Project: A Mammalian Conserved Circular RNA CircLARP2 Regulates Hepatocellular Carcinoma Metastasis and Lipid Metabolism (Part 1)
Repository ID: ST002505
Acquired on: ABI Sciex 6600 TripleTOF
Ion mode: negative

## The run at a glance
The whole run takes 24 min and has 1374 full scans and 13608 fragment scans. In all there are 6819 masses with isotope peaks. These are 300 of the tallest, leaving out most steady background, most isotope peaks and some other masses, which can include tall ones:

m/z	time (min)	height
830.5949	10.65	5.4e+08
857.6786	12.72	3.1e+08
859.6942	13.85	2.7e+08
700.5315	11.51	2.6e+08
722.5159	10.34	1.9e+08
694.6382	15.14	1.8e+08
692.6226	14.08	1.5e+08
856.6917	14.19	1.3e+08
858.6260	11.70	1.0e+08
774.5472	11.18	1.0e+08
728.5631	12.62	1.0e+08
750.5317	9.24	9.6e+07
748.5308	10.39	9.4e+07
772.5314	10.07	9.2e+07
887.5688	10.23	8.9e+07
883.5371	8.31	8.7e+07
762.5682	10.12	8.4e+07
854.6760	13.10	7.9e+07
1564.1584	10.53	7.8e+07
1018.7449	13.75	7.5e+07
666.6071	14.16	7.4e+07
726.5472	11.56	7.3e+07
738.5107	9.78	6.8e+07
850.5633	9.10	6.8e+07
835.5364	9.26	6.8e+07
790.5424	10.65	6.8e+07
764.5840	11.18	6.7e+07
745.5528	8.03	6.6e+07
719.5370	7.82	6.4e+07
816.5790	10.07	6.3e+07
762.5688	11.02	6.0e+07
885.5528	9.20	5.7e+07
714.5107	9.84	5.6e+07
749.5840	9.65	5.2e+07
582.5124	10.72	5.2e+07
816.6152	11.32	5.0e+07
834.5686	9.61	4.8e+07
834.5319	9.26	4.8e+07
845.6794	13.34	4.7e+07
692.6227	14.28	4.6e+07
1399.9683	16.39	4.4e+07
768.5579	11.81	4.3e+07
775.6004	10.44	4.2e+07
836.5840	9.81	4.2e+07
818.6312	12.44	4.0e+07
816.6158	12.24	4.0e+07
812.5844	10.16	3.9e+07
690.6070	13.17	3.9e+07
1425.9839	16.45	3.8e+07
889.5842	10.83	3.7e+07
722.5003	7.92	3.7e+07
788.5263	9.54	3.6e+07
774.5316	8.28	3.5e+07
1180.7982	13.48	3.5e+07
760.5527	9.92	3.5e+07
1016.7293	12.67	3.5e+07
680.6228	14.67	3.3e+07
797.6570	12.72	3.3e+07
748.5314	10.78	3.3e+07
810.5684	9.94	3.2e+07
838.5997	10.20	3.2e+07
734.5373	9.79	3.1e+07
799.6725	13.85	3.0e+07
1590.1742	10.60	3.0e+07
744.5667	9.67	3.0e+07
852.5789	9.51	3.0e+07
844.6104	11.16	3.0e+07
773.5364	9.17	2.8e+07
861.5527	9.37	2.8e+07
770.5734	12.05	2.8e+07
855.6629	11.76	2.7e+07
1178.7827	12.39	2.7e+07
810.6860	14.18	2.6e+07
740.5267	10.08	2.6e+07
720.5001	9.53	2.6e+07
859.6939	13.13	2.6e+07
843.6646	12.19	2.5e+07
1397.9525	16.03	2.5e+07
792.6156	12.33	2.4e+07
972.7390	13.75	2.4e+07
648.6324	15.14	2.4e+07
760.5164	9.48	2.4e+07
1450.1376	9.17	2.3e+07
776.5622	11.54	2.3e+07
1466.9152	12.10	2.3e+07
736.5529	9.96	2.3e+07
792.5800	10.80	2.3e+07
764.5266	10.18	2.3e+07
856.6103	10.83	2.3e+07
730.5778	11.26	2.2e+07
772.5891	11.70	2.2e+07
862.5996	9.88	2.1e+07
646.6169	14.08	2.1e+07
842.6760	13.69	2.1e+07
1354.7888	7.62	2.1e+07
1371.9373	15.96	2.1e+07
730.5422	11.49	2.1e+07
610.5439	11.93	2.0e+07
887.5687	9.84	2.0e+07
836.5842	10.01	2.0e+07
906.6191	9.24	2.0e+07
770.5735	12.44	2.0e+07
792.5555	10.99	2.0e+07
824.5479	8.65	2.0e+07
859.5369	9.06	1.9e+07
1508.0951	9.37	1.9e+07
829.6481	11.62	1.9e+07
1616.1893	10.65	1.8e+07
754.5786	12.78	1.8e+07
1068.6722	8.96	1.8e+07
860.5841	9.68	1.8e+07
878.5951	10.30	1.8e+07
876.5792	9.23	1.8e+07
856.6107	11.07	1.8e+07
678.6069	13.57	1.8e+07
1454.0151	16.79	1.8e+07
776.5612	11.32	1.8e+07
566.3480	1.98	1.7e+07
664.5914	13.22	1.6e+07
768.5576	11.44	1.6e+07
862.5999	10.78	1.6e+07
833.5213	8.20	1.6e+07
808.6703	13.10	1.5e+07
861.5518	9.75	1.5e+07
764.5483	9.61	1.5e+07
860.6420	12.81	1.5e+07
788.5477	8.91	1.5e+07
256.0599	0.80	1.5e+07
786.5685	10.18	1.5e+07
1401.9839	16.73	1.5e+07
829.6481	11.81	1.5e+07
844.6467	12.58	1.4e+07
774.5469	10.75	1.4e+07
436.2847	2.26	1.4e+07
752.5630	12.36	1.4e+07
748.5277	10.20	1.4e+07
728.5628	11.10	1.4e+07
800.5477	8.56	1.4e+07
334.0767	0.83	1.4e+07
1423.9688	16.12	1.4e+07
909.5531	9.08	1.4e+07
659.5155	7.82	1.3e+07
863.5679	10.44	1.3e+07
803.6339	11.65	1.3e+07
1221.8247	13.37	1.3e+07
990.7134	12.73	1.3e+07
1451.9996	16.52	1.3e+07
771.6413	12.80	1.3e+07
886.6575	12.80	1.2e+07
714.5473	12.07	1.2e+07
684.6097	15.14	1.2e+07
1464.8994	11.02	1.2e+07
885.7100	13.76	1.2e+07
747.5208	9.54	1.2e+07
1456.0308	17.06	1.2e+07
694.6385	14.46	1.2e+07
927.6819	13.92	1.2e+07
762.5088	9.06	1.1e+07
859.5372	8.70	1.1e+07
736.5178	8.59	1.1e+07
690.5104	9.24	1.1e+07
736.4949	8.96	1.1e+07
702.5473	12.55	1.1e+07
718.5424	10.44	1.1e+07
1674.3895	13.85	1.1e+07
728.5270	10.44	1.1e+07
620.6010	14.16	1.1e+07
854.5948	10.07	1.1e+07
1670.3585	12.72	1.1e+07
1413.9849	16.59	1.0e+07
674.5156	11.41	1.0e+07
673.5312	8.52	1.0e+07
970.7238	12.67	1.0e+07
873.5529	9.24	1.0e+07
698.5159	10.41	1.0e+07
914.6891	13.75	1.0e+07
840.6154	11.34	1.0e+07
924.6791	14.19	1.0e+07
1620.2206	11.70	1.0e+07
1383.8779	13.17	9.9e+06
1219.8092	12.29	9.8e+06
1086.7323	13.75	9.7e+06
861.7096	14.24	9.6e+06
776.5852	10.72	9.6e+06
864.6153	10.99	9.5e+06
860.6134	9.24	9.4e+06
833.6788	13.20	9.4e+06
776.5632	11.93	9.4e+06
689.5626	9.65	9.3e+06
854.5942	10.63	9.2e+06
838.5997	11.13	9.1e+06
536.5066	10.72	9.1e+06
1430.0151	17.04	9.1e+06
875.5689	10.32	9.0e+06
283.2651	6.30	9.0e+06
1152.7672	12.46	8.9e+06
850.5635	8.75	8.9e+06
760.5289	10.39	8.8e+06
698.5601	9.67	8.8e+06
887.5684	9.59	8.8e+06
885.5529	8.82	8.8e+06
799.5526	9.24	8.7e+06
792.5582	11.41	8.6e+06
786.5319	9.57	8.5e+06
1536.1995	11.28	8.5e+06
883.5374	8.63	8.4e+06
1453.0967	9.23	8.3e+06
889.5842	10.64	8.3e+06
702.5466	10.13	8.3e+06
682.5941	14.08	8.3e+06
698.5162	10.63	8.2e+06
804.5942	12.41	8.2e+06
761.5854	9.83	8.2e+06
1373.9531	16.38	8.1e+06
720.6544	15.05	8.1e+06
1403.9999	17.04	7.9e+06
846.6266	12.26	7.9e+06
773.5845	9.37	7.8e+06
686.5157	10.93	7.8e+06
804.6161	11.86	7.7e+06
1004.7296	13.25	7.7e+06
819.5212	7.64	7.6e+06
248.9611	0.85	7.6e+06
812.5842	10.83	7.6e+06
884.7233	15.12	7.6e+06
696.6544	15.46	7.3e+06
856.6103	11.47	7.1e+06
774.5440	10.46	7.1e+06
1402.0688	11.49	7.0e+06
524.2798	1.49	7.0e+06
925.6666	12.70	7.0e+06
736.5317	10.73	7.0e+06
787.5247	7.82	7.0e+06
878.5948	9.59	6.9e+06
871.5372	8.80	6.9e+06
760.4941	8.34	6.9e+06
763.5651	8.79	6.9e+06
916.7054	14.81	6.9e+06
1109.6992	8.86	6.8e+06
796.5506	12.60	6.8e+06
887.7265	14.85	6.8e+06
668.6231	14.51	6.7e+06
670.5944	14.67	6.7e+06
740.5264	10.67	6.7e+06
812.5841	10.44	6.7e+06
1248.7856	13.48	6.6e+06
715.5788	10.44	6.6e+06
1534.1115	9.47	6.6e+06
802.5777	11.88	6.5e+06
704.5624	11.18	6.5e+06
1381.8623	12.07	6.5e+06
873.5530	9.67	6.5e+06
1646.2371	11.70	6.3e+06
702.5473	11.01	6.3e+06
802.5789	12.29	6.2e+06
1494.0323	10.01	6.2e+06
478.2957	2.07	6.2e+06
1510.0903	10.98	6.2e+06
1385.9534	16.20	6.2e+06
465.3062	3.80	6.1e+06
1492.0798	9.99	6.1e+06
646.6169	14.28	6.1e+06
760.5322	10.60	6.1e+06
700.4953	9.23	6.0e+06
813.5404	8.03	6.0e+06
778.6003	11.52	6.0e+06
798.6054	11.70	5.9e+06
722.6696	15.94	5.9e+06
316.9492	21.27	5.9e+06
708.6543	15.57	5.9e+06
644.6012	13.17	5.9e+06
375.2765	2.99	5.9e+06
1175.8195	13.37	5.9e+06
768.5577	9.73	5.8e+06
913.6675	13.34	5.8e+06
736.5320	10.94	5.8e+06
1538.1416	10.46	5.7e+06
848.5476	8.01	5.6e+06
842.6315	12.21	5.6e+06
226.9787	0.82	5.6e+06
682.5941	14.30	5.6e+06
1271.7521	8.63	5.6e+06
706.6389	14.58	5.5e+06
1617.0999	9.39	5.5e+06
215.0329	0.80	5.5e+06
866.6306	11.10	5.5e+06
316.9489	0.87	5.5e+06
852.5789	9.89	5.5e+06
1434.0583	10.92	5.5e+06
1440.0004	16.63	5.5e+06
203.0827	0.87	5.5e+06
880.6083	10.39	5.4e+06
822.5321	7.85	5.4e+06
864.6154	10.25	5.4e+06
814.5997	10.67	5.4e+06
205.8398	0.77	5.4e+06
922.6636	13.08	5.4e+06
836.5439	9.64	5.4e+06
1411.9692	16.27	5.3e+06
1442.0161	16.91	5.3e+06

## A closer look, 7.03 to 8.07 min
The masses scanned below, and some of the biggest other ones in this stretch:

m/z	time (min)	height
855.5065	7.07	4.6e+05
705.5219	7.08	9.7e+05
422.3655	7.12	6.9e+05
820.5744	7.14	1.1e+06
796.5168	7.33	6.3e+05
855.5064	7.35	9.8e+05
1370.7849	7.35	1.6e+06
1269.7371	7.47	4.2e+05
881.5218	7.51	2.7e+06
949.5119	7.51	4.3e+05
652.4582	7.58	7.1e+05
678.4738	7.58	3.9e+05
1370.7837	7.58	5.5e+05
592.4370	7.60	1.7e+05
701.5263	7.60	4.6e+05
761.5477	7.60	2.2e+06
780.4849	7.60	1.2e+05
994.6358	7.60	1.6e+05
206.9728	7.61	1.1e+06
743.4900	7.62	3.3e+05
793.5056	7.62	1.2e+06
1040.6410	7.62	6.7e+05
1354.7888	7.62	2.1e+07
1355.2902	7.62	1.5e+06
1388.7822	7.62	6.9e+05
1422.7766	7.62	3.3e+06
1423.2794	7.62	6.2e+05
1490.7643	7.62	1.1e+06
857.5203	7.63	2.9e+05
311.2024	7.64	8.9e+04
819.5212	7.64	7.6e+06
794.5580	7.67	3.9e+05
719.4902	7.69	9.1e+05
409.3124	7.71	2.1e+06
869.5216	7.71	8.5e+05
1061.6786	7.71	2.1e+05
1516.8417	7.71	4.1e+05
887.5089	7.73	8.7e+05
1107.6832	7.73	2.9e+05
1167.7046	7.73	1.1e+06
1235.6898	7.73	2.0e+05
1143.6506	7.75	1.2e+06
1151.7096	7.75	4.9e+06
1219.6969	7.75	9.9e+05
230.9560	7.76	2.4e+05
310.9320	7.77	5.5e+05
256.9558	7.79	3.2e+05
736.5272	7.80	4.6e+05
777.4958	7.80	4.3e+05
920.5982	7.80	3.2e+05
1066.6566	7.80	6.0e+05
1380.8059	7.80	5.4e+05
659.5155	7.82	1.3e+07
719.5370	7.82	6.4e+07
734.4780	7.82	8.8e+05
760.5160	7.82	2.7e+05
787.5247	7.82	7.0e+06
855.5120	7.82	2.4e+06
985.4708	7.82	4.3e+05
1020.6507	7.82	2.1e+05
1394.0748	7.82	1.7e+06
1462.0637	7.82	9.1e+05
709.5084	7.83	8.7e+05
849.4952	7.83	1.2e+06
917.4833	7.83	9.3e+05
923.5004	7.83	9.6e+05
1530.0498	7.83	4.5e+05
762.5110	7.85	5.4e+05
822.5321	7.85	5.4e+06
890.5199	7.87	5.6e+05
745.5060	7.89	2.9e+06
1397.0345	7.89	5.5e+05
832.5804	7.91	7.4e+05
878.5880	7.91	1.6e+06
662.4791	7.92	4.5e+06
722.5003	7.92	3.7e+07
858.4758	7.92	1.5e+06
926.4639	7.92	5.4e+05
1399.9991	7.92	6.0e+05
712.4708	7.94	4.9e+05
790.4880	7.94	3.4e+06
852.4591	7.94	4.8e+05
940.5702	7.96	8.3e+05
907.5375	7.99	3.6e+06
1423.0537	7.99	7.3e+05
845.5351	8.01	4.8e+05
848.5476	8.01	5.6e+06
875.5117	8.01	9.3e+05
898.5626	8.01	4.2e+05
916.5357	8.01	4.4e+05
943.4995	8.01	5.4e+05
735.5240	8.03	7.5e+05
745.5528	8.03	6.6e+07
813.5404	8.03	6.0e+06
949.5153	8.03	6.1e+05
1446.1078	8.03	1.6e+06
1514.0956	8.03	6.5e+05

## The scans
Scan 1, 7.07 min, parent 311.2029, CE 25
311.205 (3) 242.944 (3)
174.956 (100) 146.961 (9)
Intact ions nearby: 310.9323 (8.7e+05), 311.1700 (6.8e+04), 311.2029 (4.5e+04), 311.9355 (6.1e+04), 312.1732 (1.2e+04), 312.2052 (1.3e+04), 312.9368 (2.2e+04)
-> Tentative composition C21H27O2-. Some main peaks are unassigned, so the spectrum may be mixed. The spectrum may be mixed.

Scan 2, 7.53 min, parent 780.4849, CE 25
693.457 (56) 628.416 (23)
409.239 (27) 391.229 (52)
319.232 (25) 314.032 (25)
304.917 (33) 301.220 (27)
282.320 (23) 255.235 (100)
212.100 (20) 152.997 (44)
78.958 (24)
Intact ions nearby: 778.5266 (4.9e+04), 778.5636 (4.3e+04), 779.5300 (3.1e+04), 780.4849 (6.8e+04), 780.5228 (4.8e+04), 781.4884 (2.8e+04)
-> Ion formula C42H71NO10P-; adduct and structure open.

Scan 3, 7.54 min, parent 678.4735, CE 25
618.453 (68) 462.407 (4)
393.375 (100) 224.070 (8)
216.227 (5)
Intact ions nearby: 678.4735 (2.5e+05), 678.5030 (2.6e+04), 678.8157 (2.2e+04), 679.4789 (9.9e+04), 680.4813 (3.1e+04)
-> A weak lead: LPC 26:1, C34H68NO7P, [M+HCOO]-.
Peaks:
- m/z 224.070 C7H15NO5P-
- m/z 393.375 C26H49O2-
- m/z 618.453 C33H65NO7P- (C2H4O2 lost)

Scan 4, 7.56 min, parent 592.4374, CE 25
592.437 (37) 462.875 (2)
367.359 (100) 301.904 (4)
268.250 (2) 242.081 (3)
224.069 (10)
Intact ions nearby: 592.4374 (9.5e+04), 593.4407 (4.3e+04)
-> Tentative composition C31H63NO7P-. Likely class: Glycerophospholipids.
Peaks:
- m/z 224.069 C7H15NO5P-
- m/z 367.359 C24H47O2-
- m/z 592.437 C31H63NO7P- precursor

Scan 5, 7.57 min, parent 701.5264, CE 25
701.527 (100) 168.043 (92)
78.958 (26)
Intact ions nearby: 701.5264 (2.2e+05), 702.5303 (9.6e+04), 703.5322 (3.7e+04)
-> Tentative composition C38H74N2O7P-. Another ion of the same compound would help confirm this.
Peaks:
- m/z 168.043 C4H11NO4P-
- m/z 701.527 C38H74N2O7P- precursor

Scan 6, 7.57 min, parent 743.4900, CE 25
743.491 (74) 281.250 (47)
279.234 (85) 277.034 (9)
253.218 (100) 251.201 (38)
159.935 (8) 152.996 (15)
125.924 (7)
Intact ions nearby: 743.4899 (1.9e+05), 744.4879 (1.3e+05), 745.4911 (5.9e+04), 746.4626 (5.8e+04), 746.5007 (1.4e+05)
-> Lipid: PG 34:3 (C40H73O10P, [M-H]-).
Peaks:
- m/z 152.996 C3H6O5P-
- m/z 253.218 C16H29O2-
- m/z 277.034 C6H14O10P-
- m/z 279.234 C18H31O2-
- m/z 281.250 C18H33O2-
- m/z 743.491 C40H72O10P- precursor

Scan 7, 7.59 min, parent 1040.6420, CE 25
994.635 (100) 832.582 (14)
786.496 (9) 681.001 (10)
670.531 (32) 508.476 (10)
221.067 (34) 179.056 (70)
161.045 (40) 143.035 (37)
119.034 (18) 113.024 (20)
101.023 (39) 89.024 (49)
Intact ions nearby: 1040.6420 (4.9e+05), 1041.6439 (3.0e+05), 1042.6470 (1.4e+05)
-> Tentative composition C51H94NO20-. This scan alone may not settle the call.
Peaks:
- m/z 119.034 C4H7O4-
- m/z 143.035 C6H7O4-
- m/z 179.056 C6H11O6-
- m/z 221.067 C8H13O7-
- m/z 508.476 C32H62NO3-
- m/z 832.582 C44H82NO13-
- m/z 994.635 C50H92NO18- (CH2O2 lost)

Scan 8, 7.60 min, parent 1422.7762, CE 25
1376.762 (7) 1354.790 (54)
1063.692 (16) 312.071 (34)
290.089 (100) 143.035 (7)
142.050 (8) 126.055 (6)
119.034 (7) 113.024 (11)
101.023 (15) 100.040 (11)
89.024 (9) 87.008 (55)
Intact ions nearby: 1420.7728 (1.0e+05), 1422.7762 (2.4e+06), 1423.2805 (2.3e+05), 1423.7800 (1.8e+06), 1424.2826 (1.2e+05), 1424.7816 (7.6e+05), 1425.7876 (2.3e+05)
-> Tentatively CCCCCCCCCCCCCC=CC(O)C(COC1OC(CO)C(OC2OC(CO)C(OC3OC(COC4(C(=O)O)CC(O)C(NC(C)=O)C(C(O)C(O)CO)O4)C(O)C(O)C3NC(C)=O)C(O)C2O)C(O)C1O)NC(=O)CCCCCCCCCCCCCCC or a related isomer (C65H117N3O26, [M-H+HCOONa]-). Likely class: Sphingolipids. Another ion of the same compound would help confirm this.
Peaks:
- m/z 100.040 C4H6NO2-
- m/z 113.024 C3H3N3O2-•
- m/z 143.035 C6H7O4-
- m/z 290.089 C11H16NO8-
- m/z 312.071 C11H15NNaO8-

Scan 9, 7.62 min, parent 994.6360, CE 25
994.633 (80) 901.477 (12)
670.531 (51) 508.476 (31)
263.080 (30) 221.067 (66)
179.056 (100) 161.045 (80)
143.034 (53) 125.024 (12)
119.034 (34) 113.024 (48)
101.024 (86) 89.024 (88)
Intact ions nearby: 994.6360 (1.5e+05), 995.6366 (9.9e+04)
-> Appears at about the same time as scan 7, which has this ion among its fragments, so it may be a piece broken off in the ion source. Without that clue: Tentatively iGb3Cer d18:1/14:0, CCCCCCCCCCCCCC=CC(O)C(COC1OC(CO)C(OC2OC(CO)C(O)C(OC3OC(CO)C(O)C(O)C3O)C2O)C(O)C1O)NC(=O)CCCCCCCCCCCCC or a related isomer (C50H93NO18, [M-H]-).

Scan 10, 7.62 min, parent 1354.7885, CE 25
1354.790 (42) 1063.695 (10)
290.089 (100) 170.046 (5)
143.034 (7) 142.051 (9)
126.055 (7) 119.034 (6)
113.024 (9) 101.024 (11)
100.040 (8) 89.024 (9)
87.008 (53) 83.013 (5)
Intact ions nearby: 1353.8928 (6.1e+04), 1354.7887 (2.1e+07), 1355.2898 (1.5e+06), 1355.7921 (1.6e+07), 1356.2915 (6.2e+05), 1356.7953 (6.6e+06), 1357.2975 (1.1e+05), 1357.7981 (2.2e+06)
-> Comes out with scan 8, and together they fit one molecule, C65H117N3O26, as [M-H+HCOONa]- there and [M-H]- here. Tentatively CCCCCCCCCCCCCC=CC(O)C(COC1OC(CO)C(OC2OC(CO)C(OC3OC(COC4(C(=O)O)CC(O)C(NC(C)=O)C(C(O)C(O)CO)O4)C(O)C(O)C3NC(C)=O)C(O)C2O)C(O)C1O)NC(=O)CCCCCCCCCCCCCCC or a related isomer (C65H117N3O26, [M-H]-). Likely class: Sphingolipids.
Peaks:
- m/z 119.034 C4H7O4-
- m/z 126.055 C6H8NO2-
- m/z 142.051 C6H8NO3-
- m/z 170.046 C7H8NO4-
- m/z 290.089 C11H16NO8-
- m/z 1354.790 C65H116N3O26- precursor

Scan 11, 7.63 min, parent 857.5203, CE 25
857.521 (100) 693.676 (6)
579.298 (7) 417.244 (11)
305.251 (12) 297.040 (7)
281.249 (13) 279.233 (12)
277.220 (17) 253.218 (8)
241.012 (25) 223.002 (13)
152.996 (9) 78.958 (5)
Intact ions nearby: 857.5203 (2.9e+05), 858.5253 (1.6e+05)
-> phosphatidylinositol; PI 36:4; C45H79O13P; [M-H]-.
Peaks:
- m/z 78.958 O3P-
- m/z 152.996 C3H6O5P-
- m/z 223.002 C6H8O7P-
- m/z 241.012 C6H10O8P-
- m/z 253.218 C16H29O2-
- m/z 279.233 C18H31O2-
- m/z 281.249 C18H33O2-
- m/z 297.040 C9H14O9P-
- m/z 417.244 C28H33O3-
- m/z 857.521 C45H78O13P- precursor

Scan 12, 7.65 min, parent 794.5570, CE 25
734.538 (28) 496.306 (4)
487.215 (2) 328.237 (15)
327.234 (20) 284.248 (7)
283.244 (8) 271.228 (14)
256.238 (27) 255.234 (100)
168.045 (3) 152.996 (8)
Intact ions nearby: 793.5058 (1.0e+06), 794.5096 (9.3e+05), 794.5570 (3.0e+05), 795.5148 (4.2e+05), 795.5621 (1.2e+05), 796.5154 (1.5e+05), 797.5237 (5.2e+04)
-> A weak lead: PC 32:0;O, C40H80NO9P, [M+HCOO]-. The spectrum may be mixed.
Peaks:
- m/z 152.996 C3H6O5P-
- m/z 255.234 C16H31O2-
- m/z 271.228 C16H31O3-
- m/z 283.244 C21H31-
- m/z 327.234 C22H31O2-
- m/z 734.538 C39H77NO9P- (C2H4O2 lost)

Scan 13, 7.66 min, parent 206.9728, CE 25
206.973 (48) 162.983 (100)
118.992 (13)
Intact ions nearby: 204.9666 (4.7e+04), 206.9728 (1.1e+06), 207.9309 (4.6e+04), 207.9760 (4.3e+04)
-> Likely inorganic or metal-containing ion. This scan alone may not settle the call.

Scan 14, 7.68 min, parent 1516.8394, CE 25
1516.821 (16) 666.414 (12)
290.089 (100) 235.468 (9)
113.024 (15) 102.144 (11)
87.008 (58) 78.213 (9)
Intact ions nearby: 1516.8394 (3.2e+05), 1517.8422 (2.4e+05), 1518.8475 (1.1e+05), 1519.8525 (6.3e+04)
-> Ion C71H126N3O31-, likely [M-H]- of C71H127N3O31; structure open.
Candidates, with the chance of each:
- 19% GM1 d18:1/16:0, CCCCCCCCCCCCCC=CC(O)C(COC1OC(CO)C(OC2OC(CO)C(OC3OC(CO)C(O)C(OC4OC(CO)C(O)C(O)C4O)C3NC(C)=O)C(OC3(C(=O)O)CC(O)C(NC(C)=O)C(C(O)C(O)CO)O3)C2O)C(O)C1O)NC(=O)CCCCCCCCCCCCCCC as [M-H]-
- 4% GM1b d18:1/16:0, CCCCCCCCCCCCCC=CC(O)C(COC1OC(CO)C(OC2OC(CO)C(OC3OC(CO)C(O)C(OC4OC(CO)C(O)C(OC5(C(=O)O)CC(O)C(NC(C)=O)C(C(O)C(O)CO)O5)C4O)C3NC(C)=O)C(O)C2O)C(O)C1O)NC(=O)CCCCCCCCCCCCCCC as [M-H]-
- 4% GD3 d18:1/18:0, CCCCCCCCCCCCCC=CC(O)C(COC1OC(CO)C(OC2OC(CO)C(O)C(OC3(C(=O)O)CC(O)C(NC(C)=O)C(C(O)C(CO)OC4(C(=O)O)CC(O)C(NC(C)=O)C(C(O)C(O)CO)O4)O3)C2O)C(O)C1O)NC(=O)CCCCCCCCCCCCCCCCC as [M+HCOO]-
- 73% not listed
Peaks:
- m/z 113.024 C5H5O3-
- m/z 290.089 C11H16NO8-

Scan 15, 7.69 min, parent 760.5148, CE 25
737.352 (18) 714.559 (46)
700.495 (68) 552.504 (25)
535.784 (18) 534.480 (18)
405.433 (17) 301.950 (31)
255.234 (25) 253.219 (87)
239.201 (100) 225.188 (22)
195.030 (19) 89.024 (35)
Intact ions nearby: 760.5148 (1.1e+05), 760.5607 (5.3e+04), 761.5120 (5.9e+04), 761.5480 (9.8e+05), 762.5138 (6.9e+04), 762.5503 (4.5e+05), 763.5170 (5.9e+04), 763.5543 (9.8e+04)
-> Lipid: PC 15:1_16:1 (C39H74NO8P, [M+HCOO]-).
Peaks:
- m/z 195.030 C9H7O5-
- m/z 225.188 C14H25O2-
- m/z 255.234 C16H31O2-
- m/z 700.495 C38H71NO8P- (C2H4O2 lost)

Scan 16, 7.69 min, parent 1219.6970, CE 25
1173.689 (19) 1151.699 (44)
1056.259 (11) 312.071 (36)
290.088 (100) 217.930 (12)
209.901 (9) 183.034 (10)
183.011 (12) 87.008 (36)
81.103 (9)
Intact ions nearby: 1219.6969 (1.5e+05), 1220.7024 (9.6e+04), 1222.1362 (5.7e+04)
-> Tentative composition C58H104N2NaO23-. Another ion of the same compound would help confirm this.

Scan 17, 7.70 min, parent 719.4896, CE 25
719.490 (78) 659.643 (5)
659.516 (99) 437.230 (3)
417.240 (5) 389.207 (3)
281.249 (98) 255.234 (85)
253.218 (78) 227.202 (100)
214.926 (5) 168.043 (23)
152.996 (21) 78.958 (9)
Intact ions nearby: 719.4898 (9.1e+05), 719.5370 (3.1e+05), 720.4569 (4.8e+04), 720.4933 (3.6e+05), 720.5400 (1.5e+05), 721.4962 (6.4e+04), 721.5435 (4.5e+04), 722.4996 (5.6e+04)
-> PG 32:1, C38H73O10P, [M-H]-; phosphatidylglycerol (or its isomer BMP) by its class-specific fragments.
Peaks:
- m/z 152.996 C3H6O5P-
- m/z 168.043 C8H8O4-•
- m/z 227.202 C14H27O2-
- m/z 253.218 C16H29O2-
- m/z 255.234 C16H31O2-
- m/z 281.249 C18H33O2-
- m/z 719.490 C38H72O10P- precursor

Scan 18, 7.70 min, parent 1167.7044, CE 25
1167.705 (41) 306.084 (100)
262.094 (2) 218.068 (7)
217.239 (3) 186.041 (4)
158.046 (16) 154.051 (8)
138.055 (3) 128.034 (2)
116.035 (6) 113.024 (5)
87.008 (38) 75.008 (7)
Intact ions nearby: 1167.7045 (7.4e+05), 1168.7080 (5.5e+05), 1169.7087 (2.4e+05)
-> Ion C57H103N2O22-, likely [M-H]- of C57H104N2O22; structure open.
Candidates for C57H104N2O22 [M-H]-, with the chance of each:
- 43% CCCCCCCCCCCCCC=CC(O)C(COC1OC(CO)C(OC2OC(CO)C(O)C(OC3(C(=O)O)CC(O)C(NC(=O)CO)C(C(O)C(O)CO)O3)C2O)C(O)C1O)NC(=O)CCCCCCCCCCCCCCC
- 57% not listed
Peaks:
- m/z 116.035 C4H6NO3-
- m/z 154.051 C7H8NO3-
- m/z 158.046 C6H8NO4-
- m/z 218.068 C8H12NO6-
- m/z 306.084 C11H16NO9-
- m/z 1167.705 C57H103N2O22- precursor

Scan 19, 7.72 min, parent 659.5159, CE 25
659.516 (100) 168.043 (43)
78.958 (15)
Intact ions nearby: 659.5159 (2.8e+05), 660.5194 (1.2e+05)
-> Probably SM 31:1;O2, C36H73N2O6P, as [M-H]-.
Peaks:
- m/z 168.043 C4H11NO4P-
- m/z 659.516 C36H72N2O6P- precursor

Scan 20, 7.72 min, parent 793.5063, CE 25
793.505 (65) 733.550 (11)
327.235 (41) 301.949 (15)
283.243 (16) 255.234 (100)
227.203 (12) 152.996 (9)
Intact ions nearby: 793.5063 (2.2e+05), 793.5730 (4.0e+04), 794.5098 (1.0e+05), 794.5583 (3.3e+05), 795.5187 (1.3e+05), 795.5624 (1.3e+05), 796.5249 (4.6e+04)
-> Level 3: PG 16:0_22:6 | C44H75O10P | [M-H]-.
Peaks:
- m/z 152.996 C3H6O5P-
- m/z 227.203 C14H27O2-
- m/z 255.234 C16H31O2-
- m/z 793.505 C44H74O10P- precursor

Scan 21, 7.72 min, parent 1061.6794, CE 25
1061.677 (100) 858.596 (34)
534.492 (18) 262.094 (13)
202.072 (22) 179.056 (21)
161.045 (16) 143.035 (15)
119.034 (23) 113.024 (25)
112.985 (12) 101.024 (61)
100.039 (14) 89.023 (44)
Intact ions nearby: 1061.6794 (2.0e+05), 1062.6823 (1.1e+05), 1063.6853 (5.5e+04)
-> Tentative composition C54H97N2O18-.

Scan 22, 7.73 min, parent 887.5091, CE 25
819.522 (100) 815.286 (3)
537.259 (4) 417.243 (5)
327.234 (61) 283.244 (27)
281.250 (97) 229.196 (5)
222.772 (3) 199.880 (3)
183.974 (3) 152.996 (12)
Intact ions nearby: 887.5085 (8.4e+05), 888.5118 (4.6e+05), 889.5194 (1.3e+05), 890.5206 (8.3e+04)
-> Tentative composition C47H77NaO12P-.
Peaks:
- m/z 229.196 C17H25-
- m/z 281.250 C18H33O2-
- m/z 283.244 C21H31-
- m/z 327.234 C22H31O2-
- m/z 819.522 C46H76O10P- (CHNaO2 lost)

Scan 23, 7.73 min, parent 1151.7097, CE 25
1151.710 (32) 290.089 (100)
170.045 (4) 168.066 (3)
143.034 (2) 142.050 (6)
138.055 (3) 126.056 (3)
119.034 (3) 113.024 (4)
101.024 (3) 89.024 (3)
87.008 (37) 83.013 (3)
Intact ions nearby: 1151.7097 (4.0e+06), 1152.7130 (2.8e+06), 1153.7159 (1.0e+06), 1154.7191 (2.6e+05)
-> Ion C57H103N2O21-, likely [M-H]- of C57H104N2O21; structure open. Likely class: Sphingolipids.
Peaks:
- m/z 290.089 C11H16NO8-
- m/z 1151.710 C57H103N2O21- precursor

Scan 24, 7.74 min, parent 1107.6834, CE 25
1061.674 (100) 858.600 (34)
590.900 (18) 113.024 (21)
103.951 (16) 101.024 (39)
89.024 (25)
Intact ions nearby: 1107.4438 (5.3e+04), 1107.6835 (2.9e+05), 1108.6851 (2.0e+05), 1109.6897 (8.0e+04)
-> Tentative composition C55H99N2O20-. Another ion of the same compound would help confirm this.
Peaks:
- m/z 101.024 C4H5O3-
- m/z 858.600 C46H84NO13-
- m/z 1061.674 C54H97N2O18- (CH2O2 lost)

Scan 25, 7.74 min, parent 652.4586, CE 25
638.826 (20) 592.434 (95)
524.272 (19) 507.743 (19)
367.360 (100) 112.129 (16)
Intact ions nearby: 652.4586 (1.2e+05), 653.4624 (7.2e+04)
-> lysophosphatidylcholine; LPC 24:0; C32H66NO7P; [M+HCOO]-.
Peaks:
- m/z 367.360 C24H47O2-

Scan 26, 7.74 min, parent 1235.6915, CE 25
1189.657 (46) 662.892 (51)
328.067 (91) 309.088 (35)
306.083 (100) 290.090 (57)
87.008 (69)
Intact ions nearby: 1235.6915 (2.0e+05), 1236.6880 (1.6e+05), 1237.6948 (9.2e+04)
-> Appears at about the same time as scan 18, and the two masses fit one molecule, C57H104N2O22, as [M-H]- there and [M-H+HCOONa]- here. That would make the ion C58H104N2NaO24-.
Peaks:
- m/z 290.090 C11H16NO8-
- m/z 306.083 C11H16NO9-
- m/z 328.067 C11H15NNaO9-

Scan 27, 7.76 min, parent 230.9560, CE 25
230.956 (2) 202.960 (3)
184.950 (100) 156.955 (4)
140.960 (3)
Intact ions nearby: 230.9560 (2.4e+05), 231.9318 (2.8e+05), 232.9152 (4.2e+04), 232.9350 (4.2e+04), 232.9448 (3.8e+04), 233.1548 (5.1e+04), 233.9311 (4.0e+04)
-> Likely inorganic or metal-containing ion.

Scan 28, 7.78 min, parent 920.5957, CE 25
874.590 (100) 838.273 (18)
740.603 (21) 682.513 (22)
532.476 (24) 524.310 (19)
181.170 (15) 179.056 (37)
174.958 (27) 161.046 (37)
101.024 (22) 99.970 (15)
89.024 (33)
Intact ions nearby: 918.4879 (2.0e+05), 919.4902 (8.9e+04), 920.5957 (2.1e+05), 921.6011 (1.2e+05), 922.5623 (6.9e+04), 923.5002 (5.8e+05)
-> Losses from the precursor: CH2O2 to 874.590.

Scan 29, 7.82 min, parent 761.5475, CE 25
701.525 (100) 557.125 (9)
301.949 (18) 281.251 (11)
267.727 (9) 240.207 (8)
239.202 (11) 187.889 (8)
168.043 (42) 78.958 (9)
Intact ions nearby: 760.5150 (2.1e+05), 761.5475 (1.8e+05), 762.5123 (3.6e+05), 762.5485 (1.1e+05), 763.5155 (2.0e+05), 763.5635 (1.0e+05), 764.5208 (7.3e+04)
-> Ion C40H78N2O9P-, likely [M+HCOO]- of C39H77N2O7P; structure open.
Peaks:
- m/z 168.043 C4H11NO4P-
- m/z 239.202 C15H27O2-
- m/z 701.525 C38H74N2O7P- (C2H4O2 lost)

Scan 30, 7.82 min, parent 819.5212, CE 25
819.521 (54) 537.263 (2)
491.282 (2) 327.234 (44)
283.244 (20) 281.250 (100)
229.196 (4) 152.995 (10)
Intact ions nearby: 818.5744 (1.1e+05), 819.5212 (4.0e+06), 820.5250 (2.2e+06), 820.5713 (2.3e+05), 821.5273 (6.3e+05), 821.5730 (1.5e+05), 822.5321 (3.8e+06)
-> The fragments point to phosphatidylglycerol (or its isomer BMP): PG 18:1_22:6, C46H77O10P, [M-H]-.
Peaks:
- m/z 152.995 C3H6O5P-
- m/z 281.250 C18H33O2-
- m/z 283.244 C21H31-
- m/z 327.234 C22H31O2-
- m/z 819.521 C46H76O10P- precursor

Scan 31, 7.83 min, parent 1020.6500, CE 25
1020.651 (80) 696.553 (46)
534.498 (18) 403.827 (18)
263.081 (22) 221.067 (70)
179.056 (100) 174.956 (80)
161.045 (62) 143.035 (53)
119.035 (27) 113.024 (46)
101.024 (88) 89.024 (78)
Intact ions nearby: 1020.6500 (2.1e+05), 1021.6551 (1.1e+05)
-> Tentatively iGb3Cer d18:1/16:1, CCCCCCCCCC=CCCCCC(=O)NC(COC1OC(CO)C(OC2OC(CO)C(O)C(OC3OC(CO)C(O)C(O)C3O)C2O)C(O)C1O)C(O)C=CCCCCCCCCCCCCC or a related isomer (C52H95NO18, [M-H]-).

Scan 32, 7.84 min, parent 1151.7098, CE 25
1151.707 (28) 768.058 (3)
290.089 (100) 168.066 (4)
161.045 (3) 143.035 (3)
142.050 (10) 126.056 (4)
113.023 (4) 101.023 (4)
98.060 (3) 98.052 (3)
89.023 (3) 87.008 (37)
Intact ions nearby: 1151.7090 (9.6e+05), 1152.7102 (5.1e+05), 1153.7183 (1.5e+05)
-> Ion C57H103N2O21-, likely [M-H]- of C57H104N2O21; structure open. Likely class: Sphingolipids.
Peaks:
- m/z 142.050 C6H8NO3-
- m/z 290.089 C11H16NO8-
- m/z 1151.707 C57H103N2O21- precursor

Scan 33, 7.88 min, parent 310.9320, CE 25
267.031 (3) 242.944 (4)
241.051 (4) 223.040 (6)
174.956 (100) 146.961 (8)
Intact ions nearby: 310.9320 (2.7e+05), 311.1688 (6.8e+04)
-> Likely inorganic or metal-containing ion.

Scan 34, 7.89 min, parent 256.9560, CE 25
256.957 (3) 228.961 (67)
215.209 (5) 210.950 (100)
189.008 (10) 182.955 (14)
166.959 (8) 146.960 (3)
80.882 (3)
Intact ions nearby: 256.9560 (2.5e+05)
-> Likely inorganic or metal-containing ion.

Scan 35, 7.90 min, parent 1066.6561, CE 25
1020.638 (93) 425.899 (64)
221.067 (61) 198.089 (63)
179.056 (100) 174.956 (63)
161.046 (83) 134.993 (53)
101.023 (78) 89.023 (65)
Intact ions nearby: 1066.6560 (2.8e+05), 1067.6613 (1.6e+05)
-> Appears at about the same time as scan 31, and the two masses fit one molecule, C52H95NO18, as [M-H]- there and [M+HCOO]- here. That would make the ion C53H96NO20-.

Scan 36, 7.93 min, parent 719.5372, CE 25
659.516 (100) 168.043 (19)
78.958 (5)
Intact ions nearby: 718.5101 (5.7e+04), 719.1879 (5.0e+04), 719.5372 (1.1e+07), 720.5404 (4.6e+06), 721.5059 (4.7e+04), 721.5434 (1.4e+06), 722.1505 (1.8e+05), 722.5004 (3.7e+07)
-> Level 3: SM 32:1;O2 | C37H75N2O6P | [M+HCOO]-.
Peaks:
- m/z 168.043 C4H11NO4P-
- m/z 659.516 C36H72N2O6P- (C2H4O2 lost)

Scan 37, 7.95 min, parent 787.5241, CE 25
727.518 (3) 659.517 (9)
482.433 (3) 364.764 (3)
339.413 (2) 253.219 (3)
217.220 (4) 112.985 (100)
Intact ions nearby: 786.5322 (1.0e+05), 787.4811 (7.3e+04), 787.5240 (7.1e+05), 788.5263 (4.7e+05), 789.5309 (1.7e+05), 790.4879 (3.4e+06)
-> Elutes with scan 36, and together they fit one molecule, C37H75N2O6P, as [M+HCOO]- there and [M+HCOO+HCOONa]- here. That would make the ion C39H77N2NaO10P-.

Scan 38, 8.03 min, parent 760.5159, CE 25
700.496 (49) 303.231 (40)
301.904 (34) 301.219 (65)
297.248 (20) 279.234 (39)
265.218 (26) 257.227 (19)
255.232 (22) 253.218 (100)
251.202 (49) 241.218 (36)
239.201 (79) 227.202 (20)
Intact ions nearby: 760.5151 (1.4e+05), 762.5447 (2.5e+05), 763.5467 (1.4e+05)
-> Fragments are those of a phosphatidylcholine. Mass fits PC 31:2, C39H74NO8P, as [M+HCOO]-. Only the total of carbons and double bonds is known.
Peaks:
- m/z 227.202 C14H27O2-
- m/z 241.218 C15H29O2-
- m/z 251.202 C16H27O2-
- m/z 253.218 C16H29O2-
- m/z 257.227 C19H29-
- m/z 265.218 C17H29O2-
- m/z 279.234 C18H31O2-
- m/z 297.248 C21H31N-•
- m/z 301.219 C20H29O2-
- m/z 700.496 C38H71NO8P- (C2H4O2 lost)

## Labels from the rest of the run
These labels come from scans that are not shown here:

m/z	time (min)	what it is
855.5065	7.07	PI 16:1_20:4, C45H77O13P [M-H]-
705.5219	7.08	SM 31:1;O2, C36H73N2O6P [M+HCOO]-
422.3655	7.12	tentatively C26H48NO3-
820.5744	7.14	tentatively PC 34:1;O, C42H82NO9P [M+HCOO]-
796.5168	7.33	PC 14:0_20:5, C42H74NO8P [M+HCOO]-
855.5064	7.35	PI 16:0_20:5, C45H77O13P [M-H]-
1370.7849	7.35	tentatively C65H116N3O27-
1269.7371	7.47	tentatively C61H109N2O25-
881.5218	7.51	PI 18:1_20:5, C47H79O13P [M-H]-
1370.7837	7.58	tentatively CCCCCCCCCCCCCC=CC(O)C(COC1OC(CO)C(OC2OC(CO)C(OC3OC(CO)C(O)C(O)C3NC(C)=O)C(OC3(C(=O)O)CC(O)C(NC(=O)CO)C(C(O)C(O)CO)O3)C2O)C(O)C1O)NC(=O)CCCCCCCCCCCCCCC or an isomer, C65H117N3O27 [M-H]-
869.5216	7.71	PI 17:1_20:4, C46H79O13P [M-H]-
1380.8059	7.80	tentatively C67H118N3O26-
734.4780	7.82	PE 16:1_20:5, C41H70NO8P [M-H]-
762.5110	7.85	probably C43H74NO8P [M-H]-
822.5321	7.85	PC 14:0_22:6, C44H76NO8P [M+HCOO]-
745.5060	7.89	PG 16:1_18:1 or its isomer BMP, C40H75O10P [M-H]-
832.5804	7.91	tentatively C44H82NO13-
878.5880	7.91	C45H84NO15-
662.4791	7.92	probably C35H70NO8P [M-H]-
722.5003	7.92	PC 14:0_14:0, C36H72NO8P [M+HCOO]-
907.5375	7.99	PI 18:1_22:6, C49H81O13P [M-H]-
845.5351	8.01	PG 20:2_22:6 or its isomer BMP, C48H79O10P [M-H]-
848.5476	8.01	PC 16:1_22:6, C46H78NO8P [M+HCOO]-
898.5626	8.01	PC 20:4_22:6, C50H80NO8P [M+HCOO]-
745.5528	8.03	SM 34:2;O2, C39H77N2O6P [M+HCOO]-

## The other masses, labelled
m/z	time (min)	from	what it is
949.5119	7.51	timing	probably [M-H+HCOONa]- of the molecule that gives 881.5218 (PI 18:1_20:5)
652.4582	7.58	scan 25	LPC 24:0, C32H66NO7P [M+HCOO]-
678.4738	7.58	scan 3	tentatively LPC 26:1, C34H68NO7P [M+HCOO]-
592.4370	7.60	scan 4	tentatively C31H63NO7P-
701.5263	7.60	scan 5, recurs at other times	tentatively C38H74N2O7P- (perhaps background, or a peak's tail)
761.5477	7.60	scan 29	probably C39H77N2O7P [M+HCOO]-
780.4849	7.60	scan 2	probably C42H71NO10P-
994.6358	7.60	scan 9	tentatively iGb3Cer d18:1/14:0 or an isomer, C50H93NO18 [M-H]-
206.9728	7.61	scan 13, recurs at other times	probably an inorganic or metal-containing ion (perhaps background, or a peak's tail)
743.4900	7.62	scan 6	PG 34:3 or its isomer BMP, C40H73O10P [M-H]-
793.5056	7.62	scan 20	PG 16:0_22:6 or its isomer BMP, C44H75O10P [M-H]-
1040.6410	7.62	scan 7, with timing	probably [M+HCOO]- of the molecule that gives 994.6358 (tentatively iGb3Cer d18:1/14:0 or an isomer)
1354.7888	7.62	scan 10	tentatively CCCCCCCCCCCCCC=CC(O)C(COC1OC(CO)C(OC2OC(CO)C(OC3OC(COC4(C(=O)O)CC(O)C(NC(C)=O)C(C(O)C(O)CO)O4)C(O)C(O)C3NC(C)=O)C(O)C2O)C(O)C1O)NC(=O)CCCCCCCCCCCCCCC or an isomer, C65H117N3O26 [M-H]-
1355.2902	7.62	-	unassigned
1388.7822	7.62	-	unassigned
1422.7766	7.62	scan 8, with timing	probably [M-H+HCOONa]- of the molecule that gives 1354.7888 (C65H117N3O26)
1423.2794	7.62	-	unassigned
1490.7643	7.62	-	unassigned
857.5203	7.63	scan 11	PI 36:4, C45H79O13P [M-H]-
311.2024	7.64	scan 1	tentatively C21H27O2- (the spectrum may be mixed)
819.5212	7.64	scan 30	PG 18:1_22:6 or its isomer BMP, C46H77O10P [M-H]-
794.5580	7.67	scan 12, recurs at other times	tentatively PC 32:0;O, C40H80NO9P [M+HCOO]- (the spectrum may be mixed) (perhaps background, or a peak's tail)
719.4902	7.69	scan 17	PG 32:1 or its isomer BMP, C38H73O10P [M-H]-
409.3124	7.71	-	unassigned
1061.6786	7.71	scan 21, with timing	C54H97N2O18-, probably an in-source fragment of the molecule that gives 1107.6832 (tentatively C55H99N2O20-)
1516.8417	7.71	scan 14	probably C71H127N3O31 [M-H]-
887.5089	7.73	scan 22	tentatively C47H77NaO12P-
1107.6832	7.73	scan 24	tentatively C55H99N2O20-
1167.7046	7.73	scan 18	probably C57H104N2O22 [M-H]-
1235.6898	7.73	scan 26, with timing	probably [M-H+HCOONa]- of the molecule that gives 1167.7046 (C57H104N2O22)
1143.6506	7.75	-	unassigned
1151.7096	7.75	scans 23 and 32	probably C57H104N2O21 [M-H]-
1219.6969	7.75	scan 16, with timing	probably [M-H+HCOONa]- of the molecule that gives 1151.7096 (C57H104N2O21)
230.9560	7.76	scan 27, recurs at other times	probably an inorganic or metal-containing ion (perhaps background, or a peak's tail)
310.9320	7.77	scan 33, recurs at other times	probably an inorganic or metal-containing ion (perhaps background, or a peak's tail)
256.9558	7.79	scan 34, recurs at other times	probably an inorganic or metal-containing ion (perhaps background, or a peak's tail)
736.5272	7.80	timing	probably [M+NO3]- of the molecule that gives 719.5370 (SM 32:1;O2)
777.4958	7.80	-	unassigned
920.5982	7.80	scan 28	unassigned
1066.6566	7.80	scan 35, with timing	probably [M+HCOO]- of the molecule that gives 1020.6507 (tentatively iGb3Cer d18:1/16:1 or an isomer)
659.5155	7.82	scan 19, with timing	likely SM 31:1;O2, C36H73N2O6P [M-H]-, though it may just be an in-source fragment of the molecule that gives 719.5370 (SM 32:1;O2)
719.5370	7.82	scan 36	SM 32:1;O2, C37H75N2O6P [M+HCOO]-
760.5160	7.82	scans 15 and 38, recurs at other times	PC 15:1_16:1, C39H74NO8P [M+HCOO]- (perhaps background, or a peak's tail)
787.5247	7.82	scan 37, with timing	probably [M+HCOO+HCOONa]- of the molecule that gives 719.5370 (SM 32:1;O2)
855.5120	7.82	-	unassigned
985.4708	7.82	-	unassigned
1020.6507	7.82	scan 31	tentatively iGb3Cer d18:1/16:1 or an isomer, C52H95NO18 [M-H]-
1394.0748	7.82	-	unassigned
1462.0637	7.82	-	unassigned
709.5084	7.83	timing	probably [M+Cl]- of the molecule that gives 719.5370 (SM 32:1;O2)
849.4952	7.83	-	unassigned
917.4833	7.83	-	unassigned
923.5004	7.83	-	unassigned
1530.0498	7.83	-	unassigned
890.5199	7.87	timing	probably [M+HCOO+HCOONa]- of the molecule that gives 822.5321 (PC 14:0_22:6)
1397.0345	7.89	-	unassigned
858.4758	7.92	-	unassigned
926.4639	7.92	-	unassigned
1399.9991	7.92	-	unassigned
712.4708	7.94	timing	probably [M+Cl]- of the molecule that gives 722.5003 (PC 14:0_14:0)
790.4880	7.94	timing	probably [M+HCOO+HCOONa]- of the molecule that gives 722.5003 (PC 14:0_14:0)
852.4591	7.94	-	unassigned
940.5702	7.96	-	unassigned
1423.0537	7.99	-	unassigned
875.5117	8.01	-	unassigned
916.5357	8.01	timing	probably [M+HCOO+HCOONa]- of the molecule that gives 848.5476 (PC 16:1_22:6)
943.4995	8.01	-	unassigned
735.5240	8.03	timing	probably [M+Cl]- of the molecule that gives 745.5528 (SM 34:2;O2)
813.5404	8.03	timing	probably [M+HCOO+HCOONa]- of the molecule that gives 745.5528 (SM 34:2;O2)
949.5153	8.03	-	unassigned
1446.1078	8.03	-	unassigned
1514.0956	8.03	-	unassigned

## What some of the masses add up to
- At 7.51 min, 2 masses probably come from one molecule, PI 18:1_20:5 (C47H79O13P): 881.5218 [M-H]- and 949.5119 [M-H+HCOONa]-.
- At 7.60 min, 2 masses probably come from one molecule, tentatively iGb3Cer d18:1/14:0 or an isomer (C50H93NO18): 994.6358 [M-H]- and 1040.6410 [M+HCOO]-.
- At 7.62 min, 2 masses probably come from one molecule, tentatively CCCCCCCCCCCCCC=CC(O)C(COC1OC(CO)C(OC2OC(CO)C(OC3OC(COC4(C(=O)O)CC(O)C(NC(C)=O)C(C(O)C(O)CO)O4)C(O)C(O)C3NC(C)=O)C(O)C2O)C(O)C1O)NC(=O)CCCCCCCCCCCCCCC or an isomer (C65H117N3O26): 1354.7888 [M-H]- and 1422.7766 [M-H+HCOONa]-.
- At 7.73 min, 2 masses probably come from one molecule, C57H104N2O22: 1167.7046 [M-H]- and 1235.6898 [M-H+HCOONa]-.
- At 7.75 min, 2 masses probably come from one molecule, C57H104N2O21: 1151.7096 [M-H]- and 1219.6969 [M-H+HCOONa]-.
- At 7.82 min, 4 masses probably come from one molecule, SM 32:1;O2 (C37H75N2O6P): 719.5370 [M+HCOO]-, 709.5084 [M+Cl]-, 736.5272 [M+NO3]- and 787.5247 [M+HCOO+HCOONa]-.
- At 7.82 min, 2 masses probably come from one molecule, tentatively iGb3Cer d18:1/16:1 or an isomer (C52H95NO18): 1020.6507 [M-H]- and 1066.6566 [M+HCOO]-.
- At 7.85 min, 2 masses probably come from one molecule, PC 14:0_22:6 (C44H76NO8P): 822.5321 [M+HCOO]- and 890.5199 [M+HCOO+HCOONa]-.
- At 7.92 min, 3 masses probably come from one molecule, PC 14:0_14:0 (C36H72NO8P): 722.5003 [M+HCOO]-, 712.4708 [M+Cl]- and 790.4880 [M+HCOO+HCOONa]-.
- At 8.01 min, 2 masses probably come from one molecule, PC 16:1_22:6 (C46H78NO8P): 848.5476 [M+HCOO]- and 916.5357 [M+HCOO+HCOONa]-.
- At 8.03 min, 3 masses probably come from one molecule, SM 34:2;O2 (C39H77N2O6P): 745.5528 [M+HCOO]-, 735.5240 [M+Cl]- and 813.5404 [M+HCOO+HCOONa]-.